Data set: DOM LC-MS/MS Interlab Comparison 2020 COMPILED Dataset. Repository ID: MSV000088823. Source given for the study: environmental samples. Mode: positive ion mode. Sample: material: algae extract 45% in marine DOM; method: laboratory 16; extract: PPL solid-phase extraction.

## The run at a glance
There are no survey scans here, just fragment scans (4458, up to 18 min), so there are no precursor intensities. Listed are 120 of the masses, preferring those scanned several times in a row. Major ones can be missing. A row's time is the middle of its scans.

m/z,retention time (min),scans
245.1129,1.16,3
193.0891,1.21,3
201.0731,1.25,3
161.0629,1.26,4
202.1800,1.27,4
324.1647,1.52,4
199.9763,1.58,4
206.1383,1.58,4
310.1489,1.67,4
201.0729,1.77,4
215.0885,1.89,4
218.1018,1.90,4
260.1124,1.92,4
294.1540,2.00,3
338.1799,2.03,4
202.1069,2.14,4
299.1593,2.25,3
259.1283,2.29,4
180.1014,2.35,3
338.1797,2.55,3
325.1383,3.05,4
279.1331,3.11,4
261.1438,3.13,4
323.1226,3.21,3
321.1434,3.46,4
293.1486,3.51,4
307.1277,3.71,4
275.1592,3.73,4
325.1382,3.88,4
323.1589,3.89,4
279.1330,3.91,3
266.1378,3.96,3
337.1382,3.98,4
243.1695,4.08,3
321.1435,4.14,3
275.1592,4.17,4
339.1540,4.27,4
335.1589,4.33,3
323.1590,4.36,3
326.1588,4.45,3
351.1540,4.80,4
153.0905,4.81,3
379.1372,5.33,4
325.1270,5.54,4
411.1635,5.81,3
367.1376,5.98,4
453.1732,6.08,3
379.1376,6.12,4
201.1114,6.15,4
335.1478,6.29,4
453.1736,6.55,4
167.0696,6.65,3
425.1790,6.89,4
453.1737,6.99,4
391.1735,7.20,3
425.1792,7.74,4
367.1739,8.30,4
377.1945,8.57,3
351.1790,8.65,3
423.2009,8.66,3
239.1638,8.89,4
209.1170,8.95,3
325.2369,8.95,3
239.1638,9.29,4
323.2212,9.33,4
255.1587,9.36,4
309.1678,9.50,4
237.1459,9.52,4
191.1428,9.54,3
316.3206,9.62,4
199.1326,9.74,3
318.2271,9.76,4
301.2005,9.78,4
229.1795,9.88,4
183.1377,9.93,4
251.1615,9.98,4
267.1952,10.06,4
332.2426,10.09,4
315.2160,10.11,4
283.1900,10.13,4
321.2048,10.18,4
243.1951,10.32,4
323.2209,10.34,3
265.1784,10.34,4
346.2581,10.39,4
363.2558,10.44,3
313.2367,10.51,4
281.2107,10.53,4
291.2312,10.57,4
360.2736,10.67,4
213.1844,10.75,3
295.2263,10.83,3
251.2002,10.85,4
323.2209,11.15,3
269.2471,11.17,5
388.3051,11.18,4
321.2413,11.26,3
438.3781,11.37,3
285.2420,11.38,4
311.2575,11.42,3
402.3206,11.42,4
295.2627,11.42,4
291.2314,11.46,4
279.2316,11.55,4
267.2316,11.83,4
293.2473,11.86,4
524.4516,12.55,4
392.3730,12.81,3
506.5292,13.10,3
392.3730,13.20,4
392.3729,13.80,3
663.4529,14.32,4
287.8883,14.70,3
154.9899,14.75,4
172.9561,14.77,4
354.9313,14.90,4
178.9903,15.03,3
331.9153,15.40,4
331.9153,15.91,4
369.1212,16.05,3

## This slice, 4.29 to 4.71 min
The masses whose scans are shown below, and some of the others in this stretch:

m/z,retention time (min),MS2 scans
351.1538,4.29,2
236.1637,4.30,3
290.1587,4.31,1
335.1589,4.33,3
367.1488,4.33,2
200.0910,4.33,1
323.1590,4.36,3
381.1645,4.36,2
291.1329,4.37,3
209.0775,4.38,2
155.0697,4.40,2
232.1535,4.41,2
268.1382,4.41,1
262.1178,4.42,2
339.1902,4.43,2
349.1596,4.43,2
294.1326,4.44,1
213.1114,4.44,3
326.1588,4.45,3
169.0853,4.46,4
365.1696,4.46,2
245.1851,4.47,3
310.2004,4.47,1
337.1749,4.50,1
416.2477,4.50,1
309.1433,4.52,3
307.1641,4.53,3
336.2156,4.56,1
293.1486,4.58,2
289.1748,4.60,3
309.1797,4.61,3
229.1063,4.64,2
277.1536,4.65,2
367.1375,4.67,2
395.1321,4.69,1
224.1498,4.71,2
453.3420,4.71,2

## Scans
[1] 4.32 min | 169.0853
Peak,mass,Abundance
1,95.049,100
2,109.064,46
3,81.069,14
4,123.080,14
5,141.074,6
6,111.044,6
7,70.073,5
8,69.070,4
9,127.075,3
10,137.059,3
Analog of 2-Propylphenol (CCCc1ccccc1O); mass difference +31.9898, +O2. 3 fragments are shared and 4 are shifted. So [M+H]+ of C9H12O3. The formula is firmer than the structure.
Fragment ions:
  137.059: C8H9O2+
  127.075: C7H11O2+
  109.064: C7H9O+
  95.049: C6H7O+
  81.069: C6H9+

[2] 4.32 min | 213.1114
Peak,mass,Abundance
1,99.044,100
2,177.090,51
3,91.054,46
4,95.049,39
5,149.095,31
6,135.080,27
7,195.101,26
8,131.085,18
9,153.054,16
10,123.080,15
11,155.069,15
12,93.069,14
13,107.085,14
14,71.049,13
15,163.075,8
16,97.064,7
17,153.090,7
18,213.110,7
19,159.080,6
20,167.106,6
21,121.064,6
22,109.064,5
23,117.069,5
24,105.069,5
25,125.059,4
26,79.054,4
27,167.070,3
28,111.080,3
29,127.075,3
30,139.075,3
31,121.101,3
Composition C11H17O4+; not identified further.
Fragment ions:
  213.110: precursor
  195.101: C11H15O3+
  177.090: C11H13O2+
  167.106: C10H15O2+
  163.075: C10H11O2+
  159.080: C11H11O+
  155.069: C8H11O3+
  153.090: C9H13O2+
  153.054: C8H9O3+
  149.095: C10H13O+
  135.080: C9H11O+
  131.085: C10H11+
  125.059: C7H9O2+
  123.080: C8H11O+
  121.064: C8H9O+
  117.069: C9H9+
  109.064: C7H9O+
  107.085: C8H11+
  105.069: C8H9+
  99.044: C5H7O2+
  97.064: C6H9O+
  95.049: C6H7O+
  93.069: C7H9+
  91.054: C7H7+
  71.049: C4H7O+

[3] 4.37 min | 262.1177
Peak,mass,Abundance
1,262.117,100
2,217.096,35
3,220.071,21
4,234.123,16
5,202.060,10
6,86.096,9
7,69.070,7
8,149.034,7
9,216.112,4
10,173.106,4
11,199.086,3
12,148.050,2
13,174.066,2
Neutral formula C13H15N3O3 ([M+H]+); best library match Imazapyr, SMILES CC(C)C1(C)N=C(c2ncccc2C(=O)O)NC1=O. Stereochemistry is not determined.
Fragment ions:
  262.117: precursor
  234.123: C12H16N3O2+
  220.071: C10H10N3O3+
  217.096: C12H13N2O2+
  216.112: C12H14N3O+
  202.060: C10H8N3O2+
  199.086: C12H11N2O+
  174.066: C9H8N3O+
  173.106: C11H13N2+
  149.034: C7H5N2O2+
  148.050: C7H6N3O+
  86.096: C5H12N+
  69.070: C5H9+

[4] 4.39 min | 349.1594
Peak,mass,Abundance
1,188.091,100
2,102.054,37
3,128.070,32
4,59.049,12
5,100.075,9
Ion C14H25N2O8+, likely [M+H]+ of C14H24N2O8; structure open. Likely class: Carboxylic acids and derivatives.
Possible structures for C14H24N2O8 [M+H]+ (probability):
  0.30 O=C(O)CCN(CCC(=O)O)CCN(CCC(=O)O)CCC(=O)O
  0.27 COC(=O)CN(CCN(CC(=O)OC)CC(=O)OC)CC(=O)OC
  0.43 not listed
Fragment ions:
  188.091: C8H14NO4+
  128.070: C6H10NO2+
  102.054: C4H8NO2+
  100.075: C5H10NO+
  59.049: C3H7O+

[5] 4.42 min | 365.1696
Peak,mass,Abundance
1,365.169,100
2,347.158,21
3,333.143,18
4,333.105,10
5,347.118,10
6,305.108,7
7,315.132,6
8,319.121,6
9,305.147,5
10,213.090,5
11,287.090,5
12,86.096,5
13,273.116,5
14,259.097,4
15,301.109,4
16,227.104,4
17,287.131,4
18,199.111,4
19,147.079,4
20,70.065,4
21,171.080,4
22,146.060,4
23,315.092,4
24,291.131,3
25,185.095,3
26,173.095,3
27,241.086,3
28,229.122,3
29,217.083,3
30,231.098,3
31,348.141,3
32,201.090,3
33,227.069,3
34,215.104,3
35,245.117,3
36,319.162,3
Composition C18H25N2O6+; not identified further.

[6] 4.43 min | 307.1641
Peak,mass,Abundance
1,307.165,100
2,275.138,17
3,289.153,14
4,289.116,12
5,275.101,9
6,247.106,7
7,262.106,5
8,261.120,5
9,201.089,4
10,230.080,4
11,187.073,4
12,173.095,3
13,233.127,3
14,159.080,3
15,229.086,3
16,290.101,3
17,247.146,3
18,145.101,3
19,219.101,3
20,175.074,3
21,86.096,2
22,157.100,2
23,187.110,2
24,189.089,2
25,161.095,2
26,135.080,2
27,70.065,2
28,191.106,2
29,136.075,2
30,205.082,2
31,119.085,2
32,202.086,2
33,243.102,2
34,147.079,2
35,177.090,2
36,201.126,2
Ion C16H23N2O4+, likely [M+H]+ of C16H22N2O4; structure open.
Fragment ions:
  307.165: precursor
  275.138: C15H19N2O3+
  262.106: C14H16NO4+
  233.127: C13H17N2O2+
  230.080: C13H12NO3+
  229.086: C14H13O3+
  219.101: C13H15O3+
  202.086: C12H12NO2+
  201.126: C14H17O+
  191.106: C12H15O2+
  187.110: C13H15O+
  177.090: C11H13O2+
  175.074: C11H11O2+
  173.095: C12H13O+
  161.095: C11H13O+
  159.080: C11H11O+
  157.100: C12H13+
  147.079: C10H11O+
  145.101: C11H13+
  136.075: C8H10NO+
  135.080: C9H11O+
  119.085: C9H11+
  86.096: C5H12N+
  70.065: C4H8N+

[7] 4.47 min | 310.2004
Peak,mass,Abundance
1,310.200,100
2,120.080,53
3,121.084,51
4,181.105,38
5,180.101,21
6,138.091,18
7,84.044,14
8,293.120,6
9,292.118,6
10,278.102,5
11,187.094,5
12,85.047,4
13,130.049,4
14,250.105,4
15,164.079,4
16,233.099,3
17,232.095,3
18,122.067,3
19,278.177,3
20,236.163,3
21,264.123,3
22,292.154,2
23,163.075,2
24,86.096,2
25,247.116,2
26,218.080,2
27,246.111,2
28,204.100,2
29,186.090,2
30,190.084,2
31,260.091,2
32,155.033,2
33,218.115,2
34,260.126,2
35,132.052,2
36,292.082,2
Ion C17H28NO4+, likely [M+H]+ of C17H27NO4; structure open. A better scan would help confirm this.
Fragment ions:
  310.200: precursor
  236.163: C14H22NO2+
  180.101: C10H14NO2+
  163.075: C10H11O2+
  138.091: C8H12NO+
  130.049: C5H8NO3+
  120.080: C8H10N+
  86.096: C5H12N+
  84.044: C4H6NO+

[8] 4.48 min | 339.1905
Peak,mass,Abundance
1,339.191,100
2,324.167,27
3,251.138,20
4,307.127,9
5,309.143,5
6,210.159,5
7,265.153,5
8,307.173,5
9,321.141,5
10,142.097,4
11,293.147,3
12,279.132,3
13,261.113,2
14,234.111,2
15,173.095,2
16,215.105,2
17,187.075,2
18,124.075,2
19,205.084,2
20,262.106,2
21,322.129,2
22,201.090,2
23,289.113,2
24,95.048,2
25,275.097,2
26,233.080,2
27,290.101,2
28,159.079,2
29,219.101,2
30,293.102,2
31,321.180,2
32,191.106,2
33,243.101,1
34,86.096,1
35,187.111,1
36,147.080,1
Best ion formula, uncertain: C17H27N2O5+. A better scan would help confirm this.
Fragment ions:
  339.191: precursor
  324.167: C16H24N2O5+•
  321.180: C17H25N2O4+
  309.143: C15H21N2O5+
  265.153: C14H21N2O3+
  251.138: C13H19N2O3+
  243.101: C15H15O3+
  234.111: C13H16NO3+
  219.101: C13H15O3+
  191.106: C12H15O2+
  187.111: C13H15O+
  173.095: C12H13O+
  159.079: C11H11O+
  147.080: C10H11O+
  124.075: C7H10NO+
  95.048: C6H7O+
  86.096: C5H12N+

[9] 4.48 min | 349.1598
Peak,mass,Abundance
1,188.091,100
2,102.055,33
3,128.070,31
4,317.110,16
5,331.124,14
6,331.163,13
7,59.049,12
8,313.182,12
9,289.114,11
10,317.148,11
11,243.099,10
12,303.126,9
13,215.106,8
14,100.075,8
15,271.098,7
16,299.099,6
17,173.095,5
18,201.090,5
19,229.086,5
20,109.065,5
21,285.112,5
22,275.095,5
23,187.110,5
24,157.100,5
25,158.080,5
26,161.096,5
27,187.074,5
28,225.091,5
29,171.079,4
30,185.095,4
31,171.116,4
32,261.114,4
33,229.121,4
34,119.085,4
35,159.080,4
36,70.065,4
Best ion formula, uncertain: C14H25N2O8+. Likely class: Carboxylic acids and derivatives.
Possible structures for C14H24N2O8 [M+H]+ (probability):
  0.10 O=C(O)CCN(CCC(=O)O)CCN(CCC(=O)O)CCC(=O)O
  0.07 COC(=O)CN(CCN(CC(=O)OC)CC(=O)OC)CC(=O)OC
  0.83 not listed
Fragment ions:
  331.124: C14H21NO8+•
  317.110: C13H19NO8+•
  201.090: C13H13O2+
  188.091: C8H14NO4+
  187.110: C13H15O+
  187.074: C12H11O2+
  185.095: C13H13O+
  173.095: C12H13O+
  171.116: C13H15+
  171.079: C12H11O+
  161.096: C11H13O+
  158.080: C7H12NO3+
  157.100: C12H13+
  128.070: C6H10NO2+
  109.065: C7H9O+
  102.055: C4H8NO2+
  100.075: C5H10NO+
  59.049: C3H7O+

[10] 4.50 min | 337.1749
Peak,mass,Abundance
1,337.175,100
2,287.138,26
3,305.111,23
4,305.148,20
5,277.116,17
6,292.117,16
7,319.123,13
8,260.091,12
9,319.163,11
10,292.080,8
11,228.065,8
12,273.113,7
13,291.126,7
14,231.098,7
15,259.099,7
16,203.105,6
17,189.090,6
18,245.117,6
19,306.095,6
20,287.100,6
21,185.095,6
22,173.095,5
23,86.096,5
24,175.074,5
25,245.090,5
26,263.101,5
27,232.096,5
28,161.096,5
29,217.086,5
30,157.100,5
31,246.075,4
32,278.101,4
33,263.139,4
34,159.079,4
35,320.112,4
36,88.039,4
Best ion formula, uncertain: C17H25N2O5+. A better scan would help confirm this.
Fragment ions:
  337.175: precursor
  319.163: C17H23N2O4+
  305.148: C16H21N2O4+
  292.117: C15H18NO5+
  287.138: C16H19N2O3+
  278.101: C14H16NO5+
  260.091: C14H14NO4+
  245.117: C15H17O3+
  232.096: C13H14NO3+
  231.098: C9H15N2O5+
  217.086: C13H13O3+
  189.090: C12H13O2+
  185.095: C13H13O+
  175.074: C11H11O2+
  173.095: C12H13O+
  161.096: C11H13O+
  159.079: C11H11O+
  157.100: C12H13+
  88.039: C3H6NO2+
  86.096: C5H12N+

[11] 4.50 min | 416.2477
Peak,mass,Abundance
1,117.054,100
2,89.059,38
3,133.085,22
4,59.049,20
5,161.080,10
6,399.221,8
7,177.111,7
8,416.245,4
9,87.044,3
Likely COC(=O)COCCOCCOCCOCCOCCOCCOCCO (C17H34O10, [M+NH4]+). Likely class: Carboxylic acids and derivatives.
Possible structures for C17H34O10 [M+NH4]+ (probability):
  0.70 COC(=O)COCCOCCOCCOCCOCCOCCOCCO
  0.04 O=C(O)CCOCCOCCOCCOCCOCCOCCOCCO
  0.26 not listed
Fragment ions:
  416.245: precursor
  399.221: C17H35O10+
  177.111: C8H17O4+ (*CCOCCOCCOCCO)
  161.080: C7H13O4+
  133.085: C6H13O3+ (*CCOCCOCCO)
  117.054: C5H9O3+
  89.059: C4H9O2+ (*CCOCCO)
  59.049: C3H7O+

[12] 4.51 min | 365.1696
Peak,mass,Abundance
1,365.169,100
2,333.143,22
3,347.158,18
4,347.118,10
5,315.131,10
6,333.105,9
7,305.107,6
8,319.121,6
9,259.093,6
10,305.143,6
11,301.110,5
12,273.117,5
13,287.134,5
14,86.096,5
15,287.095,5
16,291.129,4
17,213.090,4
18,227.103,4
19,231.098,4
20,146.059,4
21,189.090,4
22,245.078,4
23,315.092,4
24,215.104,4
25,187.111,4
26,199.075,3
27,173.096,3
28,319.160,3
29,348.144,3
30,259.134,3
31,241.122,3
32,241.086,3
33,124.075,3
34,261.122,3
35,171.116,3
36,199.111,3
Best ion formula, uncertain: C18H25N2O6+. A better scan would help confirm this.
Fragment ions:
  365.169: precursor
  348.144: C18H22NO6+
  347.158: C18H23N2O5+
  333.143: C17H21N2O5+
  261.122: C14H17N2O3+
  241.122: C16H17O2+
  241.086: C15H13O3+
  231.098: C9H15N2O5+
  213.090: C14H13O2+
  199.111: C14H15O+
  199.075: C13H11O2+
  189.090: C12H13O2+
  187.111: C13H15O+
  173.096: C12H13O+
  171.116: C13H15+
  146.059: C9H8NO+
  124.075: C7H10NO+
  86.096: C5H12N+

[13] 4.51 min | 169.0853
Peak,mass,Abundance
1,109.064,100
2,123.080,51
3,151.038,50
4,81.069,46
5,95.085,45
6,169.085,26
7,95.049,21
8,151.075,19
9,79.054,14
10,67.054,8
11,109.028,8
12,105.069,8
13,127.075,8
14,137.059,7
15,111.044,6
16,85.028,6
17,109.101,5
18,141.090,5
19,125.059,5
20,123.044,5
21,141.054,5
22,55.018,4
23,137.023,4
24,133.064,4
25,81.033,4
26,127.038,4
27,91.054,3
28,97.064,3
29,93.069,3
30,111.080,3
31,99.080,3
Ion C9H13O3+, likely [M+H]+ of C9H12O3; structure open.
Fragment ions:
  169.085: precursor
  151.075: C9H11O2+
  141.090: C8H13O2+
  141.054: C7H9O3+
  137.059: C8H9O2+
  127.075: C7H11O2+
  125.059: C7H9O2+
  123.080: C8H11O+
  123.044: C7H7O2+
  111.044: C6H7O2+
  109.064: C7H9O+
  109.028: C6H5O2+
  105.069: C8H9+
  95.085: C7H11+
  95.049: C6H7O+
  85.028: C4H5O2+
  81.069: C6H9+
  79.054: C6H7+
  67.054: C5H7+
  55.018: C3H3O+

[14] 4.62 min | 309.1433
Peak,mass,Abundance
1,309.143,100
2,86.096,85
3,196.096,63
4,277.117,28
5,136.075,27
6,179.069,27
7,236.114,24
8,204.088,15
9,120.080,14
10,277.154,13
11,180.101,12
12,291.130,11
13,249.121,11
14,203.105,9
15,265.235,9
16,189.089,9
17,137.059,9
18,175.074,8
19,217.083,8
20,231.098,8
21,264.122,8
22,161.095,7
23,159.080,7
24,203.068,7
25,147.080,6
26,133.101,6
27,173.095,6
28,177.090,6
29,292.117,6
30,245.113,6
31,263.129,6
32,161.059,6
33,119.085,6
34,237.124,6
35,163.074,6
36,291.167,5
Ion C15H21N2O5+, likely [M+H]+ of C15H20N2O5; structure open. Likely class: Carboxylic acids and derivatives.
Fragment ions:
  309.143: precursor
  292.117: C15H18NO5+
  277.117: C14H17N2O4+
  264.122: C14H18NO4+
  245.113: C10H17N2O5+
  236.114: C12H16N2O3+•
  231.098: C9H15N2O5+
  196.096: C10H14NO3+
  180.101: C10H14NO2+
  179.069: C10H11O3+
  177.090: C11H13O2+
  175.074: C11H11O2+
  173.095: C12H13O+
  163.074: C10H11O2+
  161.095: C11H13O+
  161.059: C10H9O2+
  159.080: C11H11O+
  147.080: C10H11O+
  137.059: C8H9O2+
  136.075: C8H10NO+
  133.101: C10H13+
  120.080: C8H10N+
  119.085: C9H11+
  86.096: C5H12N+

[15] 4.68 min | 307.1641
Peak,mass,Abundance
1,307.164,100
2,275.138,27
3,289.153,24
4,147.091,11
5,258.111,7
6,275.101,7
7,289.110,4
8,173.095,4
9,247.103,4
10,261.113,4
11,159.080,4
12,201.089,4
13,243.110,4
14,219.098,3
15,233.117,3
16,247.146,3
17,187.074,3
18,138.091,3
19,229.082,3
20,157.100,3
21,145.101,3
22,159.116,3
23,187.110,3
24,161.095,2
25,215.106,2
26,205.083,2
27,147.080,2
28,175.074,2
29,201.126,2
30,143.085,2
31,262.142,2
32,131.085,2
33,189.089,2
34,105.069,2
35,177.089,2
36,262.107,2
Best ion formula, uncertain: C16H23N2O4+.
Fragment ions:
  307.164: precursor
  289.153: C16H21N2O3+
  275.138: C15H19N2O3+
  262.107: C14H16NO4+
  258.111: C15H16NO3+
  233.117: C14H17O3+
  215.106: C14H15O2+
  201.126: C14H17O+
  187.110: C13H15O+
  187.074: C12H11O2+
  175.074: C11H11O2+
  173.095: C12H13O+
  161.095: C11H13O+
  159.116: C12H15+
  159.080: C11H11O+
  157.100: C12H13+
  147.091: C9H11N2+
  147.080: C10H11O+
  145.101: C11H13+
  143.085: C11H11+
  138.091: C8H12NO+
  131.085: C10H11+
  105.069: C8H9+

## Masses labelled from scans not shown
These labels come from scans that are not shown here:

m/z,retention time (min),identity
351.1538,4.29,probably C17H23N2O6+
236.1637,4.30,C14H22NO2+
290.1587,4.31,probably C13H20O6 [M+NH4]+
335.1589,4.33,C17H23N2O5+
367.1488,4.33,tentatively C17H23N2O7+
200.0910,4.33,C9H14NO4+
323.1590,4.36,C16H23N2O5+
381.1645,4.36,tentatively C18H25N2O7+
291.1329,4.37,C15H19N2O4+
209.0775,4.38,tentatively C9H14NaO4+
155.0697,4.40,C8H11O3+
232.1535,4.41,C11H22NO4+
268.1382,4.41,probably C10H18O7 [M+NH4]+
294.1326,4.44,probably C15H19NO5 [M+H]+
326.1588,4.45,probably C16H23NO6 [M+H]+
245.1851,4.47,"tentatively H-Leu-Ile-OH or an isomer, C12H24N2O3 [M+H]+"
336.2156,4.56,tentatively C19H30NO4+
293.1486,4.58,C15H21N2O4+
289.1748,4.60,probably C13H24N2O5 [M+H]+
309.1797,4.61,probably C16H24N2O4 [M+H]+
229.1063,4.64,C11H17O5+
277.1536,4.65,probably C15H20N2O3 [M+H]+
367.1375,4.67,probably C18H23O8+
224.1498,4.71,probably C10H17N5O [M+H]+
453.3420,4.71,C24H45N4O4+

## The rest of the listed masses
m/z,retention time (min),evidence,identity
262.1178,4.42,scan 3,"putatively Imazapyr, C13H15N3O3 [M+H]+"
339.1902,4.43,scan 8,tentatively C17H27N2O5+
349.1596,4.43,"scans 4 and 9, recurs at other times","probably C14H24N2O8 [M+H]+ (perhaps background, or a peak's tail)"
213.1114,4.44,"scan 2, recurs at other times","C11H17O4+ (perhaps background, or a peak's tail)"
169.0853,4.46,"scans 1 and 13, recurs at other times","probably C9H12O3 [M+H]+ (perhaps background, or a peak's tail)"
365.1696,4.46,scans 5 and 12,probably C18H25N2O6+
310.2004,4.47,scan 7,probably C17H27NO4 [M+H]+
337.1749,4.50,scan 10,tentatively C17H25N2O5+
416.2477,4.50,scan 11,"likely COC(=O)COCCOCCOCCOCCOCCOCCOCCO, C17H34O10 [M+NH4]+, usually a lab contaminant"
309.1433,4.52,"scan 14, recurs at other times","probably C15H20N2O5 [M+H]+ (perhaps background, or a peak's tail)"
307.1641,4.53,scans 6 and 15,probably C16H22N2O4 [M+H]+
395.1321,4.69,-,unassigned